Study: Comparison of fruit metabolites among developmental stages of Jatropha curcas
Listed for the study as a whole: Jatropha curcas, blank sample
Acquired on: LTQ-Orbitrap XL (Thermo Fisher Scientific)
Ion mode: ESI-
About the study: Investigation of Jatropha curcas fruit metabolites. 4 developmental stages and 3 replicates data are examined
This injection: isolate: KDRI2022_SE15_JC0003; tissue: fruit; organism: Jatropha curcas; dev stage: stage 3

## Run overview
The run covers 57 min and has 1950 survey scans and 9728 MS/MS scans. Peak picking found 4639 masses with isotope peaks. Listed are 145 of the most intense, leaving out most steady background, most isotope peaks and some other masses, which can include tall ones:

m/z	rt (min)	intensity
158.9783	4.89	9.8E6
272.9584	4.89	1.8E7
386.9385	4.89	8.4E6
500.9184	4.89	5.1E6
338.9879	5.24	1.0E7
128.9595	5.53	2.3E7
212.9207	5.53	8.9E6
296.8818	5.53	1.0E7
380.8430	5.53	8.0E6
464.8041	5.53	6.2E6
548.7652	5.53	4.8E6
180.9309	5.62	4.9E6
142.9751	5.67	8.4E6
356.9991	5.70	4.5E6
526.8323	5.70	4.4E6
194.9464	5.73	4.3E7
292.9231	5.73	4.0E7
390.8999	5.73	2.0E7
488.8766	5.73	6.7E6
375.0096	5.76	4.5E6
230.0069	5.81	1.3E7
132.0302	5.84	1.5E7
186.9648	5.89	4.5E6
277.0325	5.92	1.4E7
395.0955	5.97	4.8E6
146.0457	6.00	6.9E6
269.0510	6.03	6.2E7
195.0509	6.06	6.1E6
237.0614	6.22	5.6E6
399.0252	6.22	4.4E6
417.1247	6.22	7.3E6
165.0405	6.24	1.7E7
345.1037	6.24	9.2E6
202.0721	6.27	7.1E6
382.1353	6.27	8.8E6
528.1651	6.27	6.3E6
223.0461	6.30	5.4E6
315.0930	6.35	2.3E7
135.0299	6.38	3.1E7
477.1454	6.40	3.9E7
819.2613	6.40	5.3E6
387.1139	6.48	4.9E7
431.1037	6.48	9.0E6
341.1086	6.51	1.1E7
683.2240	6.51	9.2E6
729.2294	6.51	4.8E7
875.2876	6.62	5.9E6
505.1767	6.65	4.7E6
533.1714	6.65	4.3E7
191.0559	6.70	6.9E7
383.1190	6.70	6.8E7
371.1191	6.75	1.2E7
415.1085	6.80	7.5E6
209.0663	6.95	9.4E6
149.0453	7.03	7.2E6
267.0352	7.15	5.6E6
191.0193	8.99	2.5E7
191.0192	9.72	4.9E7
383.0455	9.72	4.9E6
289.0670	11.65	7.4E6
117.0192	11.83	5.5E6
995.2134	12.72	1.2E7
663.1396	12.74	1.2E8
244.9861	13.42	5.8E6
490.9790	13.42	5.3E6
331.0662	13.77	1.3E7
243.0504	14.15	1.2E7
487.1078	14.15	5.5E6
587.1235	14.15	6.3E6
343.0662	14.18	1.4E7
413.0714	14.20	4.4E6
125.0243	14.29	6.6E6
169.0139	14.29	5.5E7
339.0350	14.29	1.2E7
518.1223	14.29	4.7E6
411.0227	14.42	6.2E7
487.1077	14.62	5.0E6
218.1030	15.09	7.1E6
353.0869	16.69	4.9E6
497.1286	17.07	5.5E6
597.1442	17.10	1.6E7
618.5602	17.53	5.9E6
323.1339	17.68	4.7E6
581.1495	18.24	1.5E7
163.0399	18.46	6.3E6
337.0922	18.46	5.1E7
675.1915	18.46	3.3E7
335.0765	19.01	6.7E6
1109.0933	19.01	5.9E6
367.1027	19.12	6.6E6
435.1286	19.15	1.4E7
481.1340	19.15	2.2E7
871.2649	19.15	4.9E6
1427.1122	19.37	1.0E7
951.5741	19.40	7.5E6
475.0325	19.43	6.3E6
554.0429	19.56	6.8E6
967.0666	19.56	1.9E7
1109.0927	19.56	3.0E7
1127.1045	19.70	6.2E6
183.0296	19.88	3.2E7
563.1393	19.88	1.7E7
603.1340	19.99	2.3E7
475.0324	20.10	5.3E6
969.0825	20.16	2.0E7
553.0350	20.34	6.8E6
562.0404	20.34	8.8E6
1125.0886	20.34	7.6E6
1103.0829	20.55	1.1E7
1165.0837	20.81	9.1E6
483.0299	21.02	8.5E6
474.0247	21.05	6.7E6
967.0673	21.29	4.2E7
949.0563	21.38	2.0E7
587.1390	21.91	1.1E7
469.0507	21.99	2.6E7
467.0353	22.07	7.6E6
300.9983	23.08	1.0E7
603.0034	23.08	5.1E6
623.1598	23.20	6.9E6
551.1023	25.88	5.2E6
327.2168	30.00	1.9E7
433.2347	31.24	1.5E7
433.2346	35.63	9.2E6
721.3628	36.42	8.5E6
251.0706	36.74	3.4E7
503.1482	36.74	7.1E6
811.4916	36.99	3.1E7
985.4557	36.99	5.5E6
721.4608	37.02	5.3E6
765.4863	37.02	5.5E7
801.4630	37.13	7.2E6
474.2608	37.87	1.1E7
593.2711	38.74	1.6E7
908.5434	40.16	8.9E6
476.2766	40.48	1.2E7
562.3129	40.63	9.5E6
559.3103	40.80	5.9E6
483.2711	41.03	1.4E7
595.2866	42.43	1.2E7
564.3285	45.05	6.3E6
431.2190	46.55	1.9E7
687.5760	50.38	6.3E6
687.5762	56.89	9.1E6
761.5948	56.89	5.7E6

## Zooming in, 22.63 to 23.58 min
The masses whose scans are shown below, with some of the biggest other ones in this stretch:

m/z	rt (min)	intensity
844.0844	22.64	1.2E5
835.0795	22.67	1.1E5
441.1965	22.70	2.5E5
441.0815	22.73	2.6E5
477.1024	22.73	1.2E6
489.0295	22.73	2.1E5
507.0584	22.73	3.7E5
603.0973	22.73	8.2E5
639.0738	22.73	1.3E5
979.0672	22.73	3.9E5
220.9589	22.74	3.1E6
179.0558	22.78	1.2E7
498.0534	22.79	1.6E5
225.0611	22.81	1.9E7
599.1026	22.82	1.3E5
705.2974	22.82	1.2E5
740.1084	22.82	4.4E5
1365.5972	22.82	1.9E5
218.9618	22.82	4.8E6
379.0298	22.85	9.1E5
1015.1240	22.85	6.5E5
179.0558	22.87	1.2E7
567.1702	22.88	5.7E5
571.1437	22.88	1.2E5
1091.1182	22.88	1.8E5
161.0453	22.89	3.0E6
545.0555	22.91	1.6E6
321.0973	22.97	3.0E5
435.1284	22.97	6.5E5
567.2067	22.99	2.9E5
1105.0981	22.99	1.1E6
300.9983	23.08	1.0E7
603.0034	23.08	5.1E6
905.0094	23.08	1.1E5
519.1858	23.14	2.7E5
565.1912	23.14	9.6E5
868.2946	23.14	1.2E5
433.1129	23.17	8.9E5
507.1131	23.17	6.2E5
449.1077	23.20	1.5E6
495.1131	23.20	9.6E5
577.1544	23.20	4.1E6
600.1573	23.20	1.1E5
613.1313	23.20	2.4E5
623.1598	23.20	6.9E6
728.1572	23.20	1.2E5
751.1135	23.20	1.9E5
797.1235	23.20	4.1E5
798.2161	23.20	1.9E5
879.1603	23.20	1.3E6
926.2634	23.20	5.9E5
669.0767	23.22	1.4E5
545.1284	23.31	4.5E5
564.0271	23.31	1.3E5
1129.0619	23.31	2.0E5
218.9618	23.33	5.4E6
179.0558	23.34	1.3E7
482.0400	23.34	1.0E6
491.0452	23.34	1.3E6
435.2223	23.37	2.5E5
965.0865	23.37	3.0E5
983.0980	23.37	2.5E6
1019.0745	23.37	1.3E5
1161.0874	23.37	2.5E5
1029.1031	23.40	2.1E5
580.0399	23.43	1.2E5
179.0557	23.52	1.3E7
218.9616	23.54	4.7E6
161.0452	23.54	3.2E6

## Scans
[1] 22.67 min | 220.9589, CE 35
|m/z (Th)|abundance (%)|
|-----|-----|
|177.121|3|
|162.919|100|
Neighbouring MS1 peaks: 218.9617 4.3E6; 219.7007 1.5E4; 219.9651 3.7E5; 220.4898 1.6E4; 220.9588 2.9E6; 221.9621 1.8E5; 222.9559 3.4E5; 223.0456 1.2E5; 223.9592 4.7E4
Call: Tentative composition C8H5Cl2O3-. The selected precursor is its M+2 isotope peak.

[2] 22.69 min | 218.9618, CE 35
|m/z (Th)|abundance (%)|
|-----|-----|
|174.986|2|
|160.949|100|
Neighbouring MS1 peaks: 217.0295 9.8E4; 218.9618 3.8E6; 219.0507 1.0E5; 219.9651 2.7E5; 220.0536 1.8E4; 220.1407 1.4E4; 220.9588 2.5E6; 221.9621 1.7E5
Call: The ion is C8H5Cl2O3-. This scan alone may not settle the call. Much of the strong signal is not assigned to this ion.

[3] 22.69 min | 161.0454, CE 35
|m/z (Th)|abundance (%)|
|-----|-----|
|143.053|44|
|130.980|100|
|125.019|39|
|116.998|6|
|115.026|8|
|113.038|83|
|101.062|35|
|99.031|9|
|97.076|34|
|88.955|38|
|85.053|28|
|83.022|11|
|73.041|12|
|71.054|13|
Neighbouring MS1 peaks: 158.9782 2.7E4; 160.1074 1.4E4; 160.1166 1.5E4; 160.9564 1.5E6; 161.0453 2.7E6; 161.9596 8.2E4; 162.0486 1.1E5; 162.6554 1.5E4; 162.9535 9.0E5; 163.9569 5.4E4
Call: Tentative composition C6H9O5-. This scan alone may not settle the call. Much of the strong signal is not assigned to this ion.

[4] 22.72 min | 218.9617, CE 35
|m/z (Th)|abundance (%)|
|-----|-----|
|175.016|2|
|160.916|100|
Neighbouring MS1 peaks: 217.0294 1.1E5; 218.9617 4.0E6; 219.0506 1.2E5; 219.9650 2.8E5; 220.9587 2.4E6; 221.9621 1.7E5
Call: Tentative composition C8H5Cl2O3-. This scan alone may not settle the call. Much of the strong signal is not assigned to this ion.

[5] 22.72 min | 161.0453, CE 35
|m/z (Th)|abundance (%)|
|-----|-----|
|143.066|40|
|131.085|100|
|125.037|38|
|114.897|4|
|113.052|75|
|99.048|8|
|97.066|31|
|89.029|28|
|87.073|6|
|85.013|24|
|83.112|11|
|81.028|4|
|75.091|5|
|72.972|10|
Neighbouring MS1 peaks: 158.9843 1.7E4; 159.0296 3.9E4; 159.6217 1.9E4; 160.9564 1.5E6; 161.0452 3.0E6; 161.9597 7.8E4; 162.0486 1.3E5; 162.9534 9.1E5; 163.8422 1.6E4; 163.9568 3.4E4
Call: Tentative composition C6H9O5-. This scan alone may not settle the call. Much of the strong signal is not assigned to this ion.

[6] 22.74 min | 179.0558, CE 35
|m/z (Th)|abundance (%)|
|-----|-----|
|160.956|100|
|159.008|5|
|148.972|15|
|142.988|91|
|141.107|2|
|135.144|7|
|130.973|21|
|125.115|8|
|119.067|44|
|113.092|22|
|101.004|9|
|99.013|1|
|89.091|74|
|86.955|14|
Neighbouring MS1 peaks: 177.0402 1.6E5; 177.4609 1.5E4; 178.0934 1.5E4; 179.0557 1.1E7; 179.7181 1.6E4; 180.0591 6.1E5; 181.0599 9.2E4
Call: Tentative composition C6H11O6-. This ion alone may not settle the call. Much of the strong signal is not assigned to this ion.

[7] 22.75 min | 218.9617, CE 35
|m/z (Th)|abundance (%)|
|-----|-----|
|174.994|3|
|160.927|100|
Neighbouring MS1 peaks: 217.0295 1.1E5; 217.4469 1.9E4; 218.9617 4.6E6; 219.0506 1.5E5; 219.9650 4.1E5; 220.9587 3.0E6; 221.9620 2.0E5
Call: The ion is C8H5Cl2O3-. This scan alone may not settle the call. Much of the strong signal is not assigned to this ion.

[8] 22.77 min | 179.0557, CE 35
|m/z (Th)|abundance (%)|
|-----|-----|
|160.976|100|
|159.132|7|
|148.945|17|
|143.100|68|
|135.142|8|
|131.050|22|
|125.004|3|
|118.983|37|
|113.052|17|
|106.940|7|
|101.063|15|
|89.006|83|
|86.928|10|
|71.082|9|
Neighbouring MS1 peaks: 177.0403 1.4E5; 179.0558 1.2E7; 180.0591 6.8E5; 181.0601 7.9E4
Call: Tentative composition C6H11O6-. This ion alone may not settle the call. Much of the strong signal is not assigned to this ion.

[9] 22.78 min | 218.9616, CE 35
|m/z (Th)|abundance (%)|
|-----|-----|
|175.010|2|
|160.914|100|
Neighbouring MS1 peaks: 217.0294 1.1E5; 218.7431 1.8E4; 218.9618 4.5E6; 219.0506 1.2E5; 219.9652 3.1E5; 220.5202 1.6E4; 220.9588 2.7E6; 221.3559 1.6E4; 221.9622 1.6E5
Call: Tentative composition C8H5Cl2O3-. This scan alone may not settle the call. Much of the strong signal is not assigned to this ion.

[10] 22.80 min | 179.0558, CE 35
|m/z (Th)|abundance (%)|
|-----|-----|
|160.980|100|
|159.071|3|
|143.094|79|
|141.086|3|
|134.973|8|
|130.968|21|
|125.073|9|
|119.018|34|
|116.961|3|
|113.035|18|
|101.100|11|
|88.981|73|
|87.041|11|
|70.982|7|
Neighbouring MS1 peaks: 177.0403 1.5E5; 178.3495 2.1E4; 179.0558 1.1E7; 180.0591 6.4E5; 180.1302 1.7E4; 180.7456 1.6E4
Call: Tentative composition C6H11O6-. This ion alone may not settle the call. Much of the strong signal is not assigned to this ion.

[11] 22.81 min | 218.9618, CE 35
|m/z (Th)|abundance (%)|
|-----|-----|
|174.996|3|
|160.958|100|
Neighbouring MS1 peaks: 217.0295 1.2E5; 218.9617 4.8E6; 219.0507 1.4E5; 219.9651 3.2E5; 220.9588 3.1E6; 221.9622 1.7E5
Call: The ion is C8H5Cl2O3-. (p = 0.94). Likely class: Benzene and substituted derivatives. This scan alone may not settle the call.
Fragment ions: 160.958 C6H3Cl2O- loss of C2H2O2

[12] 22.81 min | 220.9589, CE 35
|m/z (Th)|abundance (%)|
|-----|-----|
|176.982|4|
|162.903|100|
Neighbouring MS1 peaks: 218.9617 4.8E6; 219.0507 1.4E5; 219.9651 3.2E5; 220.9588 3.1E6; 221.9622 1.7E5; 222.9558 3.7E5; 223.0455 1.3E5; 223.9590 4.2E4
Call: Tentative composition C8H5Cl2O3-. The selected precursor is its M+2 isotope peak.

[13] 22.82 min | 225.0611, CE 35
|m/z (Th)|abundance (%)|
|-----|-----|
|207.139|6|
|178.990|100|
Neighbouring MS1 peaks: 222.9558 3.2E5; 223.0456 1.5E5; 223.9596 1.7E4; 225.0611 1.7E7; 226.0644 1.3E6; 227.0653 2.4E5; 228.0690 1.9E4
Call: Tentative composition C7H13O8-. This ion alone may not settle the call. Much of the strong signal is not assigned to this ion.

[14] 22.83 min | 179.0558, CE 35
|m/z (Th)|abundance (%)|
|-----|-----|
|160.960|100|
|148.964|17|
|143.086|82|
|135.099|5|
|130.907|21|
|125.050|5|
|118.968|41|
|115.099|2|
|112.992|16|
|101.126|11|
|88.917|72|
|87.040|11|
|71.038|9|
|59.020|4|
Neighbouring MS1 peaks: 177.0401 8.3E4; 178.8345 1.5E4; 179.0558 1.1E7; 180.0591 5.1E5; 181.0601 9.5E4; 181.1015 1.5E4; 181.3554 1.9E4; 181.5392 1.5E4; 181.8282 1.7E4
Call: Tentative composition C6H11O6-. This scan alone may not settle the call. Much of the strong signal is not assigned to this ion.

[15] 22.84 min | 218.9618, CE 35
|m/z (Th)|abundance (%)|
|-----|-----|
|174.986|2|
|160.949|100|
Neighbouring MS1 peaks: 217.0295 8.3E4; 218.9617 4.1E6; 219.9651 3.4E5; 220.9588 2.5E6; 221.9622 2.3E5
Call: Tentative composition C8H5Cl2O3-. Much of the strong signal is not assigned to this ion.

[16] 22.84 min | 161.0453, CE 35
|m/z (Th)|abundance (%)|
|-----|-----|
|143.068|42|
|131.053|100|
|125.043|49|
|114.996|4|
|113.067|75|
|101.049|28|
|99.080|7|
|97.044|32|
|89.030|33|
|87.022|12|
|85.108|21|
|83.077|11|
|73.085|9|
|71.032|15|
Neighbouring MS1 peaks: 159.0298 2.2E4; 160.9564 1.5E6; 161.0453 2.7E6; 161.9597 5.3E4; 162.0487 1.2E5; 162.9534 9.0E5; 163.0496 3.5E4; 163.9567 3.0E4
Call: Tentative composition C6H9O5-. This scan alone may not settle the call. Much of the strong signal is not assigned to this ion.

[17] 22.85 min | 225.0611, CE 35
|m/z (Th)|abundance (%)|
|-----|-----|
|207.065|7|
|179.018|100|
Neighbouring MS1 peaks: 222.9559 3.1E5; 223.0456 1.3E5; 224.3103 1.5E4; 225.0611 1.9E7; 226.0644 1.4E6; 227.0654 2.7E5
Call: Tentative composition C7H13O8-. Much of the strong signal is not assigned to this ion.

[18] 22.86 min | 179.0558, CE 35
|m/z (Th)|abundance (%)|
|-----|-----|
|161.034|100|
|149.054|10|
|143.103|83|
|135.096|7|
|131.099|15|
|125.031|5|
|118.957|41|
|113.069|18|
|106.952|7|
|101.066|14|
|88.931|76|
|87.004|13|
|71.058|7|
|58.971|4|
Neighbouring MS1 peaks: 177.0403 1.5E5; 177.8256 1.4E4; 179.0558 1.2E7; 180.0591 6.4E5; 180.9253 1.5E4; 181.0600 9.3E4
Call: Tentative composition C6H11O6-. This scan alone may not settle the call. Much of the strong signal is not assigned to this ion.

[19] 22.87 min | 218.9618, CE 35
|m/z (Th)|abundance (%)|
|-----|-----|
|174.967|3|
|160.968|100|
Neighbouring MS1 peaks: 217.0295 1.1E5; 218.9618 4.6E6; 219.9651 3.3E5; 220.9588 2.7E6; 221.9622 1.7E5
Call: Tentative composition C8H5Cl2O3-. Much of the strong signal is not assigned to this ion.

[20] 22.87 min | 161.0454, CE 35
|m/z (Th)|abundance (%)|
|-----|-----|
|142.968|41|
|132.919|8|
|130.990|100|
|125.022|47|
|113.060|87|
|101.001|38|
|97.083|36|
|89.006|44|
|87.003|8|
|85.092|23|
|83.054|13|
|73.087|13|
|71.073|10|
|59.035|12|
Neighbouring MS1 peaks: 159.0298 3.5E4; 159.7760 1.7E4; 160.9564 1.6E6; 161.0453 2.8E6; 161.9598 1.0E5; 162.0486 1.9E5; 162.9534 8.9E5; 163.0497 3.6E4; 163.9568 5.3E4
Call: Tentative composition C6H9O5-. This scan alone may not settle the call. Much of the strong signal is not assigned to this ion.

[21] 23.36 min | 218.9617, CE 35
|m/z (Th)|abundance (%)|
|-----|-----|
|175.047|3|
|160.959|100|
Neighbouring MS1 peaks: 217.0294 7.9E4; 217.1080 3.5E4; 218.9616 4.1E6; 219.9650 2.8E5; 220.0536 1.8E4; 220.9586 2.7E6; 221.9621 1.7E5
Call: The ion is C8H5Cl2O3-. Much of the strong signal is not assigned to this ion.

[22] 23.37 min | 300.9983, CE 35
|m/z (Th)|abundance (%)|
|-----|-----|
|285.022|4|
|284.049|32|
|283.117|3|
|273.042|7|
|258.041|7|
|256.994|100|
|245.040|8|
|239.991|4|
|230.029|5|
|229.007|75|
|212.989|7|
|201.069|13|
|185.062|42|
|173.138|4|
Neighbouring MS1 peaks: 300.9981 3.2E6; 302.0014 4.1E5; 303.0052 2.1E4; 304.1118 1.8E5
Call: Tentative composition C14H5O8-. This scan alone may not settle the call. Much of the strong signal is not assigned to this ion.

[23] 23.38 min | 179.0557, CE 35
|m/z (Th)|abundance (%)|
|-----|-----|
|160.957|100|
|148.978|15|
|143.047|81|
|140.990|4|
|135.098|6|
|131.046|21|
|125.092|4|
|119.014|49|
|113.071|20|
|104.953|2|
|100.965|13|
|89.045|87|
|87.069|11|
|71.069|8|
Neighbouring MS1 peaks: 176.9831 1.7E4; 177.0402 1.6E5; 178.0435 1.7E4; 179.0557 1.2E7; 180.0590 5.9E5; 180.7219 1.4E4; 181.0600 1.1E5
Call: Tentative composition C6H11O6-. This ion alone may not settle the call. Much of the strong signal is not assigned to this ion.

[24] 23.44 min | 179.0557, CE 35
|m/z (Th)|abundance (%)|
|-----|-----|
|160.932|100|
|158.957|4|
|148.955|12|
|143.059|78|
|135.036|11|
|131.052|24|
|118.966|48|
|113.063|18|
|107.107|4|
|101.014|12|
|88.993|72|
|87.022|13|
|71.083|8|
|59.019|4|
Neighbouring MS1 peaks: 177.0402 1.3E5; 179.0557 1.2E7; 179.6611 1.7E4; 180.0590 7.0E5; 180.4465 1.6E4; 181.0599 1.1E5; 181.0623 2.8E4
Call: Tentative composition C6H11O6-. This ion alone may not settle the call. Much of the strong signal is not assigned to this ion.

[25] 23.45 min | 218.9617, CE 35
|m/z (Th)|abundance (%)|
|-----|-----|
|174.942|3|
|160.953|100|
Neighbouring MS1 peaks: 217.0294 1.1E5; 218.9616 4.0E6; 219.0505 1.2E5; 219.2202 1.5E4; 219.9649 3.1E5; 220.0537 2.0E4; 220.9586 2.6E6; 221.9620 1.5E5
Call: The ion is C8H5Cl2O3-. Much of the strong signal is not assigned to this ion.

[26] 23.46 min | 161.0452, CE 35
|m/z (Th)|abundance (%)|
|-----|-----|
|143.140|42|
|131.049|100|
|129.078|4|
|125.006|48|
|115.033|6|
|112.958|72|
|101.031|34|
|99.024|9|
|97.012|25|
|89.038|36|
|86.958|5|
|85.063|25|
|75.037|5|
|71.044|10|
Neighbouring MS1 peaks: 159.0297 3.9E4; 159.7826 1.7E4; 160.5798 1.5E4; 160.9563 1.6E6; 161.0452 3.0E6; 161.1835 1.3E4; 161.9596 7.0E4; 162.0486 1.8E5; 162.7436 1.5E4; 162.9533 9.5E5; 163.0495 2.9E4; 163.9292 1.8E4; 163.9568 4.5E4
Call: Tentative composition C6H9O5-. This scan alone may not settle the call. Much of the strong signal is not assigned to this ion.

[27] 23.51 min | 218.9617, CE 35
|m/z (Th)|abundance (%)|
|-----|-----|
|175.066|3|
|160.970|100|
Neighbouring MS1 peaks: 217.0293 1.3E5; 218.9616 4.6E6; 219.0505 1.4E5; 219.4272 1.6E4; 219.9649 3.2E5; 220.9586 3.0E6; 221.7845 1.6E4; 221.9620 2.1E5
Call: Tentative composition C8H5Cl2O3-. This scan alone may not settle the call. Much of the strong signal is not assigned to this ion.

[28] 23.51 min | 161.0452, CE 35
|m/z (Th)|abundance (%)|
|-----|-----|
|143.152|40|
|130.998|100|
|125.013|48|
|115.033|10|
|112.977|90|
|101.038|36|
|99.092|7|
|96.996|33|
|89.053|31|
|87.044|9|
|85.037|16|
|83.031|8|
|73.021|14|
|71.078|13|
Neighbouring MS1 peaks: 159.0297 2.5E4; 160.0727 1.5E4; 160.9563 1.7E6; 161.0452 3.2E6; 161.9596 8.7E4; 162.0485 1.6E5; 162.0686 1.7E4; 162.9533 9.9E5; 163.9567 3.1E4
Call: Tentative composition C6H9O5-. This scan alone may not settle the call. Much of the strong signal is not assigned to this ion.

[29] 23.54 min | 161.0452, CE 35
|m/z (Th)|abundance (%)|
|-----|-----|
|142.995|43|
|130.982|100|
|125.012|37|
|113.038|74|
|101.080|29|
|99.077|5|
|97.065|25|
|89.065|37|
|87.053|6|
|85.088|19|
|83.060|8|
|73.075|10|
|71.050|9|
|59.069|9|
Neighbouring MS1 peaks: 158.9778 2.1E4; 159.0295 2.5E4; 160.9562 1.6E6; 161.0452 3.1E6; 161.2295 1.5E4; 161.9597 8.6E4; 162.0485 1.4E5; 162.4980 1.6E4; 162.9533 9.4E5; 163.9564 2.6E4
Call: Tentative composition C6H9O5-. This scan alone may not settle the call. Much of the strong signal is not assigned to this ion.

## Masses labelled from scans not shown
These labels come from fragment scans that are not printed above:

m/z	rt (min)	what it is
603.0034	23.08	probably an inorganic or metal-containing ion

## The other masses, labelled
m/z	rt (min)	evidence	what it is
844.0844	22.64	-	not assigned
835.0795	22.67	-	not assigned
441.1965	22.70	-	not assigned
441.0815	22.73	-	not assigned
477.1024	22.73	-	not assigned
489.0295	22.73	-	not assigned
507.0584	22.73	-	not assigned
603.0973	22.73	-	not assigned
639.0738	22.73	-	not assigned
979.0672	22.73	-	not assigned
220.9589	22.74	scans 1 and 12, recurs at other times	perhaps an isotope peak of C8H5Cl2O3- (perhaps background, or a peak's tail)
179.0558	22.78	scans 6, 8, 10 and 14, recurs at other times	tentatively C6H11O6- (the spectrum may be mixed) (perhaps background, or a peak's tail)
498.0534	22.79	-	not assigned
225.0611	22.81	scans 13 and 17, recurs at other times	tentatively C7H13O8- (the spectrum may be mixed) (perhaps background, or a peak's tail)
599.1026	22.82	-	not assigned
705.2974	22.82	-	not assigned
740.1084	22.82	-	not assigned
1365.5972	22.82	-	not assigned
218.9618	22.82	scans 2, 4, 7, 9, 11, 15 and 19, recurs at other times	probably C8H5Cl2O3- (the spectrum may be mixed) (perhaps background, or a peak's tail)
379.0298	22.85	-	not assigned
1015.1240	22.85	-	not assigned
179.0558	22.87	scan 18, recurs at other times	tentatively C6H11O6- (the spectrum may be mixed) (perhaps background, or a peak's tail)
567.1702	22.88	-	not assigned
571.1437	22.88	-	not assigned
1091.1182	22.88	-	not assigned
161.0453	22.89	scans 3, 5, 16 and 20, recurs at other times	tentatively C6H9O5- (the spectrum may be mixed) (perhaps background, or a peak's tail)
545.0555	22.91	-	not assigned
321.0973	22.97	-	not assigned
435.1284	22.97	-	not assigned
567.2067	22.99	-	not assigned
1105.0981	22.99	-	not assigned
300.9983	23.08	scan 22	tentatively C14H5O8- (the spectrum may be mixed)
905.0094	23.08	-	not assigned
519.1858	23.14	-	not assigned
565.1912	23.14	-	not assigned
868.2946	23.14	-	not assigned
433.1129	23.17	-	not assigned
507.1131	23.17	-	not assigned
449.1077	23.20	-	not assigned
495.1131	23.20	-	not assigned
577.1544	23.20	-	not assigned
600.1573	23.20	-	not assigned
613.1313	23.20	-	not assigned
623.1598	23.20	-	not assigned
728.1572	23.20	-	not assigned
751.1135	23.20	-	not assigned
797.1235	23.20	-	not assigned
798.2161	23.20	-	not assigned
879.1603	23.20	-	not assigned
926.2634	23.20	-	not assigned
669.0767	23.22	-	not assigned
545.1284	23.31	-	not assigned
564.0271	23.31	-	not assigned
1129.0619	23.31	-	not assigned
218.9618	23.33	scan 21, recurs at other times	probably C8H5Cl2O3- (the spectrum may be mixed) (perhaps background, or a peak's tail)
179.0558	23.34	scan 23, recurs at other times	tentatively C6H11O6- (the spectrum may be mixed) (perhaps background, or a peak's tail)
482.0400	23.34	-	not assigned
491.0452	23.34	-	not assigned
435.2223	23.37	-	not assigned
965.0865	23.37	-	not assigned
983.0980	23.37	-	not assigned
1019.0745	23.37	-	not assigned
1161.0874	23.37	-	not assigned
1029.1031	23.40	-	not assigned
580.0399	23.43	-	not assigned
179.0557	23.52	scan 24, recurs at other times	tentatively C6H11O6- (the spectrum may be mixed) (perhaps background, or a peak's tail)
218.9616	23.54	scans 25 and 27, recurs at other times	probably C8H5Cl2O3- (the spectrum may be mixed) (perhaps background, or a peak's tail)
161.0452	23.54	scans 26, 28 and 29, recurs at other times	tentatively C6H9O5- (the spectrum may be mixed) (perhaps background, or a peak's tail)